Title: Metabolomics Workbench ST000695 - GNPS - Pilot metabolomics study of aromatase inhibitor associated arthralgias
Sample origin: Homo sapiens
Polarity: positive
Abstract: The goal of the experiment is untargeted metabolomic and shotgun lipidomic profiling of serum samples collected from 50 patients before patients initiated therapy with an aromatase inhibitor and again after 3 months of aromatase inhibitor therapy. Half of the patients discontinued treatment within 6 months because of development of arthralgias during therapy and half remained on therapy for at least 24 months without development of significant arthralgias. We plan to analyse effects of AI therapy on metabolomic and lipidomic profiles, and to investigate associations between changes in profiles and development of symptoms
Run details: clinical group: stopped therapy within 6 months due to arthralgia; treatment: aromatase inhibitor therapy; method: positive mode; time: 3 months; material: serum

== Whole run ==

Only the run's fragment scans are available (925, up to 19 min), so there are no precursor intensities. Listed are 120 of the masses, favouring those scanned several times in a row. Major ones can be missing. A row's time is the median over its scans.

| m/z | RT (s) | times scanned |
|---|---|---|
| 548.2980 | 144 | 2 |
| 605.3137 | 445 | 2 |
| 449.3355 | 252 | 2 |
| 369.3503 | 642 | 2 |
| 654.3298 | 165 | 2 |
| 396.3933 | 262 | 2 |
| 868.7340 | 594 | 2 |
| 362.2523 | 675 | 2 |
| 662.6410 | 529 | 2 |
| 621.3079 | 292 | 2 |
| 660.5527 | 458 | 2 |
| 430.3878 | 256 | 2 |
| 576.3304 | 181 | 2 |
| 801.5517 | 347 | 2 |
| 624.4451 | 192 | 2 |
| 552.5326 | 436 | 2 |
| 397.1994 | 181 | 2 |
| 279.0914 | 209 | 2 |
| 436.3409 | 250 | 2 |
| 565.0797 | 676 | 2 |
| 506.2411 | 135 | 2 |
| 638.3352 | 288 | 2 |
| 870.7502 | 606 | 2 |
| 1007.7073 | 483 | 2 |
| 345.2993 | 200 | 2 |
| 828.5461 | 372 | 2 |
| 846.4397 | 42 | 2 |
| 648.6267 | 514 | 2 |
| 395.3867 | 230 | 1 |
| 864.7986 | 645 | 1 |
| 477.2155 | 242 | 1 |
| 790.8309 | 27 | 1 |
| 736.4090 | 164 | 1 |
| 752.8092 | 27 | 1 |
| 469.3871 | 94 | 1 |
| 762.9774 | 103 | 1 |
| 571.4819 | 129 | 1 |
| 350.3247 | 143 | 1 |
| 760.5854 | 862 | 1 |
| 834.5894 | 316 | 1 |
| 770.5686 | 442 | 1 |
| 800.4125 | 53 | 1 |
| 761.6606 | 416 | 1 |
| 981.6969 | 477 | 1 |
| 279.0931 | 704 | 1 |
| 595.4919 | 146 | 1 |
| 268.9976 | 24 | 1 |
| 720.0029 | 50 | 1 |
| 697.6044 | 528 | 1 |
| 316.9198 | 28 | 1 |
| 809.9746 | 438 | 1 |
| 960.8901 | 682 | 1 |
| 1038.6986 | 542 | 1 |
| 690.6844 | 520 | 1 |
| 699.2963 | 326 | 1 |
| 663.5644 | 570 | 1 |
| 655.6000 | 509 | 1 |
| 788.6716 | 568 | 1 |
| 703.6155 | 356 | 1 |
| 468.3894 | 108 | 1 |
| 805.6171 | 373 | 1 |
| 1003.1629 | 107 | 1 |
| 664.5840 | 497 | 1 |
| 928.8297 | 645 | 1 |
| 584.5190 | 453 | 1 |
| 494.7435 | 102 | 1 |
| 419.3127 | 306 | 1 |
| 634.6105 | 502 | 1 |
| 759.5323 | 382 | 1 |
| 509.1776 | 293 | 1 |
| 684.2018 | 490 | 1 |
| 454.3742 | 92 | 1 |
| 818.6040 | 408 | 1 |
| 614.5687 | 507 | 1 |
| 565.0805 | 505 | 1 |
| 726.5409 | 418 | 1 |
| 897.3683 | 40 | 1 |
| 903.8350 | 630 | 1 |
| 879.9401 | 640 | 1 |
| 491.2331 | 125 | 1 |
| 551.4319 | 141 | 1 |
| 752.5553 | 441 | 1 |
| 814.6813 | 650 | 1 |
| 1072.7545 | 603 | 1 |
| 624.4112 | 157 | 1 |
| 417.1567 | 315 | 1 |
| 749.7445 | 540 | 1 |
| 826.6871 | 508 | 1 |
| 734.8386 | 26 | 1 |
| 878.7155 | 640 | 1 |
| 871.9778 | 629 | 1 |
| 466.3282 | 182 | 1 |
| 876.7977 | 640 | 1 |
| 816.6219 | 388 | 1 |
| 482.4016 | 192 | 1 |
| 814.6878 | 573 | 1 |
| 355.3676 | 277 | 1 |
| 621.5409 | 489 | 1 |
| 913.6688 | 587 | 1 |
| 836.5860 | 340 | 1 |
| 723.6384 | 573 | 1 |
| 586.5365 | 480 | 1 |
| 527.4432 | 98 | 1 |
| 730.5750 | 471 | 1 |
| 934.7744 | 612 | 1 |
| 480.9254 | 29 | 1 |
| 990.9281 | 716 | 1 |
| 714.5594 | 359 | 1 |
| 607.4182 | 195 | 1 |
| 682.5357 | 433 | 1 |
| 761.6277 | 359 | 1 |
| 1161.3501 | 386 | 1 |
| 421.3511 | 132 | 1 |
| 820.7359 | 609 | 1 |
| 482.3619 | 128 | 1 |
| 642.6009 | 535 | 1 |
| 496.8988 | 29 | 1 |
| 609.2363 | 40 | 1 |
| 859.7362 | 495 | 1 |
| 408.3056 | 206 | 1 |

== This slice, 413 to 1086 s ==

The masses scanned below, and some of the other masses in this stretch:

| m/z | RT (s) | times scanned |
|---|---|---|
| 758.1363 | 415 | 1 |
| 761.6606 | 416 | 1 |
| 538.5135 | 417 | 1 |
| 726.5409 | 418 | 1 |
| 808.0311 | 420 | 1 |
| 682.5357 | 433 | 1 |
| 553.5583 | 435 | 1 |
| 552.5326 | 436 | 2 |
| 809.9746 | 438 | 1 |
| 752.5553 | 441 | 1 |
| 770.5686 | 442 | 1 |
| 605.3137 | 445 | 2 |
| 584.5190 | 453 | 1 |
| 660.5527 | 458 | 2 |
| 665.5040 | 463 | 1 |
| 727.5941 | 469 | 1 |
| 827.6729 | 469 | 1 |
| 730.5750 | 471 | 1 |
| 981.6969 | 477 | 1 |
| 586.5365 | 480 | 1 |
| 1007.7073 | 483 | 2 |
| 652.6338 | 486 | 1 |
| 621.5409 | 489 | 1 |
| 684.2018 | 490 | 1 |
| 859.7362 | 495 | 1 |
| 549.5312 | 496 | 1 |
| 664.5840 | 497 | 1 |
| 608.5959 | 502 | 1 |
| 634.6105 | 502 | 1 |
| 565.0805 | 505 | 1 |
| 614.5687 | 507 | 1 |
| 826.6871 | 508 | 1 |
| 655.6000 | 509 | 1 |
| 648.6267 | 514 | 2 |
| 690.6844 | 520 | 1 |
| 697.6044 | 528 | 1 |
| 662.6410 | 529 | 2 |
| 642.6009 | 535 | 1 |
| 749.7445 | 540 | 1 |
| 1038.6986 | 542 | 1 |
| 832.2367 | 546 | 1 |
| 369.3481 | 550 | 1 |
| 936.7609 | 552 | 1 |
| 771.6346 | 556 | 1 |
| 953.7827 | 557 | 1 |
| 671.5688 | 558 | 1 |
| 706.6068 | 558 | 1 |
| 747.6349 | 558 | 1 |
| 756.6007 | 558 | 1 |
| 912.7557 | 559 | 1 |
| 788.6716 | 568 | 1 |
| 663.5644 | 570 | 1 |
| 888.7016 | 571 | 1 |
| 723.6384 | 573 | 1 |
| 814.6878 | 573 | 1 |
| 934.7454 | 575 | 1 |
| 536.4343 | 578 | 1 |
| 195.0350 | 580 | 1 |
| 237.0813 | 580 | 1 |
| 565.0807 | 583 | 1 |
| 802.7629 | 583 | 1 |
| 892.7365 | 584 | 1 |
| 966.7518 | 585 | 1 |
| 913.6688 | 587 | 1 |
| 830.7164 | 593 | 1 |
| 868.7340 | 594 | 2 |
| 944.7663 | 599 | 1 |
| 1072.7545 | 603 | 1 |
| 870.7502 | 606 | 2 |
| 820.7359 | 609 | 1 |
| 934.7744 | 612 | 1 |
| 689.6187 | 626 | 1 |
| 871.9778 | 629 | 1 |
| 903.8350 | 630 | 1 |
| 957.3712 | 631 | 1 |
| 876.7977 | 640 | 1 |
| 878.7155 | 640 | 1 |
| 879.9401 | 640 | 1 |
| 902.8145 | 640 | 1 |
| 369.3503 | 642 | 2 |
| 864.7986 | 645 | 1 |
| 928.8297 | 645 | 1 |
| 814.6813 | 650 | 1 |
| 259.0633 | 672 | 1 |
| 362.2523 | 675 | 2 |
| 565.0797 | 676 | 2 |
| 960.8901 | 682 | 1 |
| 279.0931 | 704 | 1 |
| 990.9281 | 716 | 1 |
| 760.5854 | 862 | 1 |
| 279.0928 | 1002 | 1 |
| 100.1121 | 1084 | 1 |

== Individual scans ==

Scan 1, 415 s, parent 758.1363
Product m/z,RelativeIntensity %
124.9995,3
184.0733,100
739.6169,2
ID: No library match. Tentative formulas, best first: C23H37NO25P+, score 0.09.

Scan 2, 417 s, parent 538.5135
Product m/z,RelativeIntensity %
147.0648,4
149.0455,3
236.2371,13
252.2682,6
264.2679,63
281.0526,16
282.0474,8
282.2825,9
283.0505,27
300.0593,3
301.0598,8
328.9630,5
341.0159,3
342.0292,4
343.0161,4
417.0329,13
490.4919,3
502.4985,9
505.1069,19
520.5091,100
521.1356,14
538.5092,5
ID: Tentatively the lipid Cer 34:1;O2 (C34H67NO3, [M+H]+).
Peak assignments: 236.2371: C16H30N+ | 252.2682: C17H34N+ | 264.2679: C18H34N+ | 502.4985: C34H64NO+ loss of 2 H2O | 520.5091: C34H66NO2+ loss of H2O

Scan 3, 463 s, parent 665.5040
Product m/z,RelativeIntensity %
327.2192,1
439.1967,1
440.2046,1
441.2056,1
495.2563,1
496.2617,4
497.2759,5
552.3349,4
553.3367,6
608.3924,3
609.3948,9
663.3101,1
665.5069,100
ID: Ion formula C41H70NaO5+; adduct and structure open. Another ion of the same compound would help confirm this.

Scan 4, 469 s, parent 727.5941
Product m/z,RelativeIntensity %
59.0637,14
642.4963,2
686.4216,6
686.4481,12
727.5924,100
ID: Tentative composition C45H79N2O5+. Another ion of the same compound would help confirm this.

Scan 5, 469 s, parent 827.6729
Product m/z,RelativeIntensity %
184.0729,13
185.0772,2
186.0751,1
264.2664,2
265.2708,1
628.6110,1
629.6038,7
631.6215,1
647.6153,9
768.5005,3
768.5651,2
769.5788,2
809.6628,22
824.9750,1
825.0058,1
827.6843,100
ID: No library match. No formula scored well. Losses from the precursor: H2O to 809.6628, C6H12O6 to 647.6153.

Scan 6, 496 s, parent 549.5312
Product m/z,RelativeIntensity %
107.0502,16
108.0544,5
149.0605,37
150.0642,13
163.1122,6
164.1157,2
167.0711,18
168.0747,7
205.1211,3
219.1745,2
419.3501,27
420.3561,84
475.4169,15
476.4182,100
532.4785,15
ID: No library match. No formula scored well. Low-mass fragments fit 163.1122 C11H15O+, 107.0502 C7H7O+.

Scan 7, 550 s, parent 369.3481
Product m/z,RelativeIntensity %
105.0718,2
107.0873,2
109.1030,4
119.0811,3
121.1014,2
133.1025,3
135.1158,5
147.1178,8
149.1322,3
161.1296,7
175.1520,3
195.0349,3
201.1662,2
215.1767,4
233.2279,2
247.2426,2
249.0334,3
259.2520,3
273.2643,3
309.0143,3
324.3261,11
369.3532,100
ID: Ion formula C27H45+; adduct and structure open. A better scan would help confirm this.

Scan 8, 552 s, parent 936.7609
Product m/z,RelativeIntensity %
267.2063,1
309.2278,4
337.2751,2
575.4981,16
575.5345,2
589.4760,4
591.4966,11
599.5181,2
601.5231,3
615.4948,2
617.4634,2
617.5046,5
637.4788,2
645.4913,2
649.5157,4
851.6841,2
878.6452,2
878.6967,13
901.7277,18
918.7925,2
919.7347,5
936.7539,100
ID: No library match. No formula scored well. Losses from the precursor: NH3 to 919.7347, H2O + NH3 to 901.7277.

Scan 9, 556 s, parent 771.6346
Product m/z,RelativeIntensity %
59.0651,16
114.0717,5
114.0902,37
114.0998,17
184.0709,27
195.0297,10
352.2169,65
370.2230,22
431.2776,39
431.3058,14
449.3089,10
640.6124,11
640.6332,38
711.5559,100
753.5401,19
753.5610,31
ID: Ion C44H88N2O6P+, likely [M+H]+ of C44H87N2O6P; structure open. A better scan would help confirm this.
Peak assignments: 114.0902: C6H12NO+ | 431.3058: C22H44N2O4P+ | 711.5559: C41H78NO6P+•

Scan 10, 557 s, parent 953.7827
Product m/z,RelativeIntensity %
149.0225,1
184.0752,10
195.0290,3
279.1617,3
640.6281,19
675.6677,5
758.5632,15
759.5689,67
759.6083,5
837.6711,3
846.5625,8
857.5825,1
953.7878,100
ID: Tentative composition C59H105N2O7+. Another ion of the same compound would help confirm this.

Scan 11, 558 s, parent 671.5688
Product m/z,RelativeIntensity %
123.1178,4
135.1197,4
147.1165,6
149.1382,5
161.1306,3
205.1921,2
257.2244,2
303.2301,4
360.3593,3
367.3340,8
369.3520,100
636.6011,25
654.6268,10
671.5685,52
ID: Tentatively the lipid CE 18:2 (C45H76O2, [M+Na]+). A better scan would help confirm this.
Peak assignments: 147.1165: C11H15+ | 369.3520: C27H45+ | 671.5685: precursor

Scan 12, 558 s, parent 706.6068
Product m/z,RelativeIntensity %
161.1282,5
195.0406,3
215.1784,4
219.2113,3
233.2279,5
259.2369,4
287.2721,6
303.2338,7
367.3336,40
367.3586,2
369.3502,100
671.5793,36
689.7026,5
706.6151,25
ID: Lipid CE 20:4;O (C47H76O3, [M+NH4]+); chains and positions are not fixed.
Peak assignments: 215.1784: C16H23+ | 233.2279: C17H29+ | 287.2721: C21H35+ | 303.2338: C20H31O2+ | 367.3336: C27H43+ | 369.3502: C27H45+ | 671.5793: C47H75O2+ loss of H2O + NH3 | 706.6151: precursor

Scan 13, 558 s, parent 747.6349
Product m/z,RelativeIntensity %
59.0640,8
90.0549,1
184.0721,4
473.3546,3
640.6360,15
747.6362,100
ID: Tentative composition C42H88N2O6P+.

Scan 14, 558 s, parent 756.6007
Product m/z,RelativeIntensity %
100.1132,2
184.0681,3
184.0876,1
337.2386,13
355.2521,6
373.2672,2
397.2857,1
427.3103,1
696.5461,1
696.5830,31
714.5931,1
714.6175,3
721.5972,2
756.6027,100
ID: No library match. No formula scored well. Losses from the precursor: C2H4O2 to 696.5830. Low-mass fragments fit 100.1132 C6H14N+.

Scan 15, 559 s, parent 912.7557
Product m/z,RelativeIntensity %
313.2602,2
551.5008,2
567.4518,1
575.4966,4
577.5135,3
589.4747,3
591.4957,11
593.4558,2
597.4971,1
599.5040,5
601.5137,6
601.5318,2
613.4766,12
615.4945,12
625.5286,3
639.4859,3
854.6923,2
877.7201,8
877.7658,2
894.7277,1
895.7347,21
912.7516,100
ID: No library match. No formula scored well. Losses from the precursor: NH3 to 895.7347, H2O + NH3 to 877.7201.

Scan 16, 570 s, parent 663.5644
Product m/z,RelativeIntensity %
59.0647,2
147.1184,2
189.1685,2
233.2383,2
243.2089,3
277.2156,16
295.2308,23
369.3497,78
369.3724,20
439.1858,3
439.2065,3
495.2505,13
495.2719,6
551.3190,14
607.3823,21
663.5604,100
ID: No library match. Tentative formulas, best first: C40H75N2O5+, score 0.13.

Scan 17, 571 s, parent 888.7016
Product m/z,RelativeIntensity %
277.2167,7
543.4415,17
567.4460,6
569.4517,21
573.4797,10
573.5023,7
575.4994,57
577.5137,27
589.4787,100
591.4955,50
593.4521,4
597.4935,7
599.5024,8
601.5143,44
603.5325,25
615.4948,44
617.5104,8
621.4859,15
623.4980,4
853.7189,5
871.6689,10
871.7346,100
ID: Ion formula C57H94NO6+; adduct and structure open.
Peak assignments: 277.2167: C18H29O2+ | 543.4415: C35H59O4+ | 573.5023: C41H65O+ | 575.4994: C37H67O4+ | 589.4787: C37H65O5+ | 591.4955: C37H67O5+ | 593.4521: C39H61O4+ | 599.5024: C39H67O4+ | 603.5325: C39H71O4+ | 615.4948: C39H67O5+ | 617.5104: C39H69O5+ | 621.4859: C41H65O4+

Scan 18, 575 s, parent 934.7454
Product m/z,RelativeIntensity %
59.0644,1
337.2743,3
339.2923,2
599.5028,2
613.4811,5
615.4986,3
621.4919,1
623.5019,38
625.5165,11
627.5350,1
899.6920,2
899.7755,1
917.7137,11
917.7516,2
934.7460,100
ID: Ion C59H100NO7+, likely [M+NH4]+ of C59H96O7; structure open.
Peak assignments: 337.2743: C21H37O3+ | 599.5028: C39H67O4+ | 613.4811: C39H65O5+ | 615.4986: C39H67O5+ | 623.5019: C41H67O4+ | 625.5165: C41H69O4+ | 934.7460: precursor

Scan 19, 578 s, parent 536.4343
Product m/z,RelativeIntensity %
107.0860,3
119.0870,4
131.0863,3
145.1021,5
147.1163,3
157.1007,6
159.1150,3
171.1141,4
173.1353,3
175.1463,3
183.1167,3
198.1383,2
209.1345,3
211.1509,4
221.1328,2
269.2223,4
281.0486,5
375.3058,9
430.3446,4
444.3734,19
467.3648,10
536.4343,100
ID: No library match. No formula scored well. Low-mass fragments fit 157.1007 C12H13+, 147.1163 C11H15+, 145.1021 C11H13+, 131.0863 C10H11+, 107.0860 C8H11+.

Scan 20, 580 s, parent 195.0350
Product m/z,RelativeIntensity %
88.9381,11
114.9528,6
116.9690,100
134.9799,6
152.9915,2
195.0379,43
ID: Reads as inorganic or metal-containing ion.

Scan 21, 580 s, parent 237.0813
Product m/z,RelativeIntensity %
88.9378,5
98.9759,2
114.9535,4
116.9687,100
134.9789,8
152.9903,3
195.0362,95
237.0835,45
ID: Reads as inorganic or metal-containing ion.

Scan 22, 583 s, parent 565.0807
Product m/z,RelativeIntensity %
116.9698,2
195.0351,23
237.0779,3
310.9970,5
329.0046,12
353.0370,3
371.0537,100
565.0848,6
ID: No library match. Tentative formulas, best first: C16H27N2O16P2+, score 0.22.

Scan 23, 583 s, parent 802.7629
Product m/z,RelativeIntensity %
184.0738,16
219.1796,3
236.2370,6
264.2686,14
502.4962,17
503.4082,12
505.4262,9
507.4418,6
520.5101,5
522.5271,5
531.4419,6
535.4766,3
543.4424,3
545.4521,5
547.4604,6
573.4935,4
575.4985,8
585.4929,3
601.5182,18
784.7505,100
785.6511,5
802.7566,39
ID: Ion C52H100NO4+, likely [M+H]+ of C52H99NO4; structure open.
Peak assignments: 236.2370: C16H30N+ | 264.2686: C18H34N+ | 502.4962: C34H64NO+ | 505.4262: C32H57O4+ | 507.4418: C32H59O4+ | 520.5101: C34H66NO2+ | 522.5271: C34H68NO2+ | 784.7505: C52H98NO3+ loss of H2O | 802.7566: precursor
Ranked candidates for C52H99NO4 [M+H]+: CCCCCCCCC=CCCCCCCCC(=O)OCC(NC(=O)CCCCCCCCCCCCCCC)C(O)C=CCCCCCCCCCCCCC 0.52 | CCCCCCCCC=CCCCCCCCC(=O)NC(COC(=O)CCCCCCCCCCCCCCC)C(O)C=CCCCCCCCCCCCCC 0.16 | other 0.32

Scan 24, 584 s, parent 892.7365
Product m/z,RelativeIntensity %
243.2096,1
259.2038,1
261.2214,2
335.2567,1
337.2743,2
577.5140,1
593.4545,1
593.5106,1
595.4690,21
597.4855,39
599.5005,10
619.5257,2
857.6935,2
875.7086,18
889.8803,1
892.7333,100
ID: Level 3: TG 54:8 | C57H94O6 | [M+NH4]+.
Peak assignments: 261.2214: C18H29O+ | 337.2743: C21H37O3+ | 595.4690: C39H63O4+ | 597.4855: C39H65O4+ | 599.5005: C39H67O4+ | 619.5257: C39H71O5+ | 875.7086: C57H95O6+ loss of NH3 | 892.7333: precursor

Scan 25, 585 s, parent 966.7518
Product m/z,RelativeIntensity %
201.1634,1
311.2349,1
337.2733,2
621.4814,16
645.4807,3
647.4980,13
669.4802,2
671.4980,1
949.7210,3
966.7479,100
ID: Ion formula C63H100NO6+; adduct and structure open. A better scan would help confirm this.

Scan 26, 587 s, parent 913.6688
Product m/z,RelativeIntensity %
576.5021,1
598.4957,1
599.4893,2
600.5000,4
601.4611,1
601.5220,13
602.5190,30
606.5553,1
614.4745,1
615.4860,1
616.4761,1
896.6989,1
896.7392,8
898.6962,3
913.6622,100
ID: Comes out with scan 24, and the two masses fit one molecule, C57H94O6, as [M+NH4]+ there and [M+K]+ here. The ion is then C57H94KO6+.
Peak assignments: 600.5000: C41H69K+• | 601.5220: C39H69O4+ | 602.5190: C41H71K+• | 913.6622: precursor

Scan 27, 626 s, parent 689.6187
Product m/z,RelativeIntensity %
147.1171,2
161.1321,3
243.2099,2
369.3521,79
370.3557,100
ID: Tentative composition C48H81O2+.

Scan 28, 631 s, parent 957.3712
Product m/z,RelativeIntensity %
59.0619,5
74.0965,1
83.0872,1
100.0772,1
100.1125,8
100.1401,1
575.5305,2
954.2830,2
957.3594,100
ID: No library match. No formula scored well. Low-mass fragments fit 100.1125 C6H14N+, 74.0965 C4H12N+.

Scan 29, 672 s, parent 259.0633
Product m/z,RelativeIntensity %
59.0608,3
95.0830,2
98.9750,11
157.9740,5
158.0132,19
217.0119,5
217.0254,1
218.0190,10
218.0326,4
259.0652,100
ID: Likely iron adduct ion: FeC13H17NO+.

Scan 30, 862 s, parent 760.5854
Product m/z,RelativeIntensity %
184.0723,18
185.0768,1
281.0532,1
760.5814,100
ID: Ion C42H83NO8P+, likely [M+H]+ of C42H82NO8P; structure open.
Peak assignments: 184.0723: C5H15NO4P+ | 760.5814: precursor

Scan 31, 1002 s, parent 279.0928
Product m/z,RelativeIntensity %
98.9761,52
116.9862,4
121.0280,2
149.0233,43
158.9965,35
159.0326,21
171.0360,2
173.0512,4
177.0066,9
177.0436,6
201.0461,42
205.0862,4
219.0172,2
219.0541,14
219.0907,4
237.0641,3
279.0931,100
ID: Ion formula C18H16OP+; adduct and structure open. Some main peaks are unassigned, so the spectrum may be mixed.

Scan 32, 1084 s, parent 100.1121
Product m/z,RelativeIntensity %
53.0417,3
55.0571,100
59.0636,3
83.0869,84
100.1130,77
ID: Ion formula C6H14N+; adduct and structure open.

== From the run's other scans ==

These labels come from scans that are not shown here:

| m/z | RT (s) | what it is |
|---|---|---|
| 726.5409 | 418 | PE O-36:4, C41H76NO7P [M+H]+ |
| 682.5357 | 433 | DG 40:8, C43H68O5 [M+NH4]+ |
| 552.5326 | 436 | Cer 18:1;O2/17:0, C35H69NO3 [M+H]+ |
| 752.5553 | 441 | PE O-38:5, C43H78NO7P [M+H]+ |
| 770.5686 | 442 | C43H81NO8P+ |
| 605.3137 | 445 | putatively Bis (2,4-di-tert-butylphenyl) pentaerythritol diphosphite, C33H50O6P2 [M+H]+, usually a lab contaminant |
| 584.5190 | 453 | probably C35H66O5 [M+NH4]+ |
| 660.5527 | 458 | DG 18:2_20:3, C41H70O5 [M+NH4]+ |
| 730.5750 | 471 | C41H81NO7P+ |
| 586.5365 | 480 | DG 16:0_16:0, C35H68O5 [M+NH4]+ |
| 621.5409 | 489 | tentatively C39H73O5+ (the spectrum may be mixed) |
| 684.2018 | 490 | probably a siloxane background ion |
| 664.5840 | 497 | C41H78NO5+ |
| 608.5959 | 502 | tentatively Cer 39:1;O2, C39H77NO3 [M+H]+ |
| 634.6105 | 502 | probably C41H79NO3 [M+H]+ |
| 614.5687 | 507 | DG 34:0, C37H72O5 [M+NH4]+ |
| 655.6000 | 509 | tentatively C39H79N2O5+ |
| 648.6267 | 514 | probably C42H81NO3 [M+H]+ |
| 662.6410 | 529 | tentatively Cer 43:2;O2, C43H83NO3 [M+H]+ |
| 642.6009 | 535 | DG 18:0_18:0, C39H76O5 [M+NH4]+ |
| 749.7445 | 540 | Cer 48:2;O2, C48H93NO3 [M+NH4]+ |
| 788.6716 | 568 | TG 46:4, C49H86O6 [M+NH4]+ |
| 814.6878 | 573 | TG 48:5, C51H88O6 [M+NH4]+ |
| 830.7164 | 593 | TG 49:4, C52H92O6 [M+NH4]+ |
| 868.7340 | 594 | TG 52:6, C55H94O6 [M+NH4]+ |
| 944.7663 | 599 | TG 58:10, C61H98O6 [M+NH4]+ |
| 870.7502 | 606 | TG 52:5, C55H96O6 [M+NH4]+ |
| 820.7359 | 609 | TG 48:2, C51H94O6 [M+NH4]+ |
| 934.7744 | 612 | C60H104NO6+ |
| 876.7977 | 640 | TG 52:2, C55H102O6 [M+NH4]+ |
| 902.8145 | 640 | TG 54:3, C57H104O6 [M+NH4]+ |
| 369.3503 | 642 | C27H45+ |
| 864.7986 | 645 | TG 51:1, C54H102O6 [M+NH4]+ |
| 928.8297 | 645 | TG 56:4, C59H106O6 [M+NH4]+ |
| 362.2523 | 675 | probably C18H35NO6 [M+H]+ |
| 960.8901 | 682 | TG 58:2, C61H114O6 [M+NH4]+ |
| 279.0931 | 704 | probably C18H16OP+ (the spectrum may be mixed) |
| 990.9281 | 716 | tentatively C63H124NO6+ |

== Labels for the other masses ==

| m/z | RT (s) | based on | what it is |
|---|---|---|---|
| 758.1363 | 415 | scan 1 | not assigned |
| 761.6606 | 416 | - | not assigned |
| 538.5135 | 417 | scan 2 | tentatively Cer 34:1;O2, C34H67NO3 [M+H]+ |
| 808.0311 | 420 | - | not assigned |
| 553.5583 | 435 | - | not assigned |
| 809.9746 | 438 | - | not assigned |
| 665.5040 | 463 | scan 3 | probably C41H70NaO5+ |
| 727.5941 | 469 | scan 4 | tentatively C45H79N2O5+ |
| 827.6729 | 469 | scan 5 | not assigned |
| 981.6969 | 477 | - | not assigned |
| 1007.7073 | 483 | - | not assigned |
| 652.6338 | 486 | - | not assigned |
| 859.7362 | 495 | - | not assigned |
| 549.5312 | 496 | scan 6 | not assigned |
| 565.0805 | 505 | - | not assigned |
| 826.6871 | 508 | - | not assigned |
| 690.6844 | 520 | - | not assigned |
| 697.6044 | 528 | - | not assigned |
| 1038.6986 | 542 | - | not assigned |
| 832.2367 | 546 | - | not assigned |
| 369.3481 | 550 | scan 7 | probably C27H45+ |
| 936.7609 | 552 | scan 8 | not assigned |
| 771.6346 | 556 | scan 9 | probably C44H87N2O6P [M+H]+ |
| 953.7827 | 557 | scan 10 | tentatively C59H105N2O7+ |
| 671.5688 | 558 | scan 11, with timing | tentatively CE 18:2, C45H76O2 [M+Na]+, though it may just be [M+H-H2O]+ of the molecule that gives 706.6068 (CE 20:4;O) |
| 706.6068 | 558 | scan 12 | CE 20:4;O, C47H76O3 [M+NH4]+ |
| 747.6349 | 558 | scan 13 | tentatively C42H88N2O6P+ |
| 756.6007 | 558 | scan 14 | not assigned |
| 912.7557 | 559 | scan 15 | not assigned |
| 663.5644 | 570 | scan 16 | not assigned |
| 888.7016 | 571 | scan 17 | C57H94NO6+ |
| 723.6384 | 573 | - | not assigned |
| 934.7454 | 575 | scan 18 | probably C59H96O7 [M+NH4]+ |
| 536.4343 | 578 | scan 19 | not assigned |
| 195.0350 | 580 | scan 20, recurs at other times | probably an inorganic or metal-containing ion (perhaps background, or a peak's tail) |
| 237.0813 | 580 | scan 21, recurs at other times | probably an inorganic or metal-containing ion (perhaps background, or a peak's tail) |
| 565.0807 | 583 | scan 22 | not assigned |
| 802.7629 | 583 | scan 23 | probably C52H99NO4 [M+H]+ |
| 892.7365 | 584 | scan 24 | TG 54:8, C57H94O6 [M+NH4]+ |
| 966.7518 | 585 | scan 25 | probably C63H100NO6+ |
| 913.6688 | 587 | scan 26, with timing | probably [M+K]+ of the molecule that gives 892.7365 (TG 54:8) |
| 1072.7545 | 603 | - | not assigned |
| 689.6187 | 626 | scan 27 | tentatively C48H81O2+ |
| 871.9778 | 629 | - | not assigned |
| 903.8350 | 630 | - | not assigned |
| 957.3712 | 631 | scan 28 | not assigned |
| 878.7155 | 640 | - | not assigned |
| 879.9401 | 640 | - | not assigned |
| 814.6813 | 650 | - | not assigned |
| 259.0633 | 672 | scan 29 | probably an iron adduct ion |
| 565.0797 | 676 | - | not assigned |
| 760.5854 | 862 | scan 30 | probably C42H82NO8P [M+H]+ |
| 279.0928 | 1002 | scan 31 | probably C18H16OP+ (the spectrum may be mixed) |
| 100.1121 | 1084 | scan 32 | probably C6H14N+ |

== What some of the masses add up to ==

- At 584 s, 2 masses probably come from one molecule, TG 54:8 (C57H94O6): 892.7365 [M+NH4]+ and 913.6688 [M+K]+.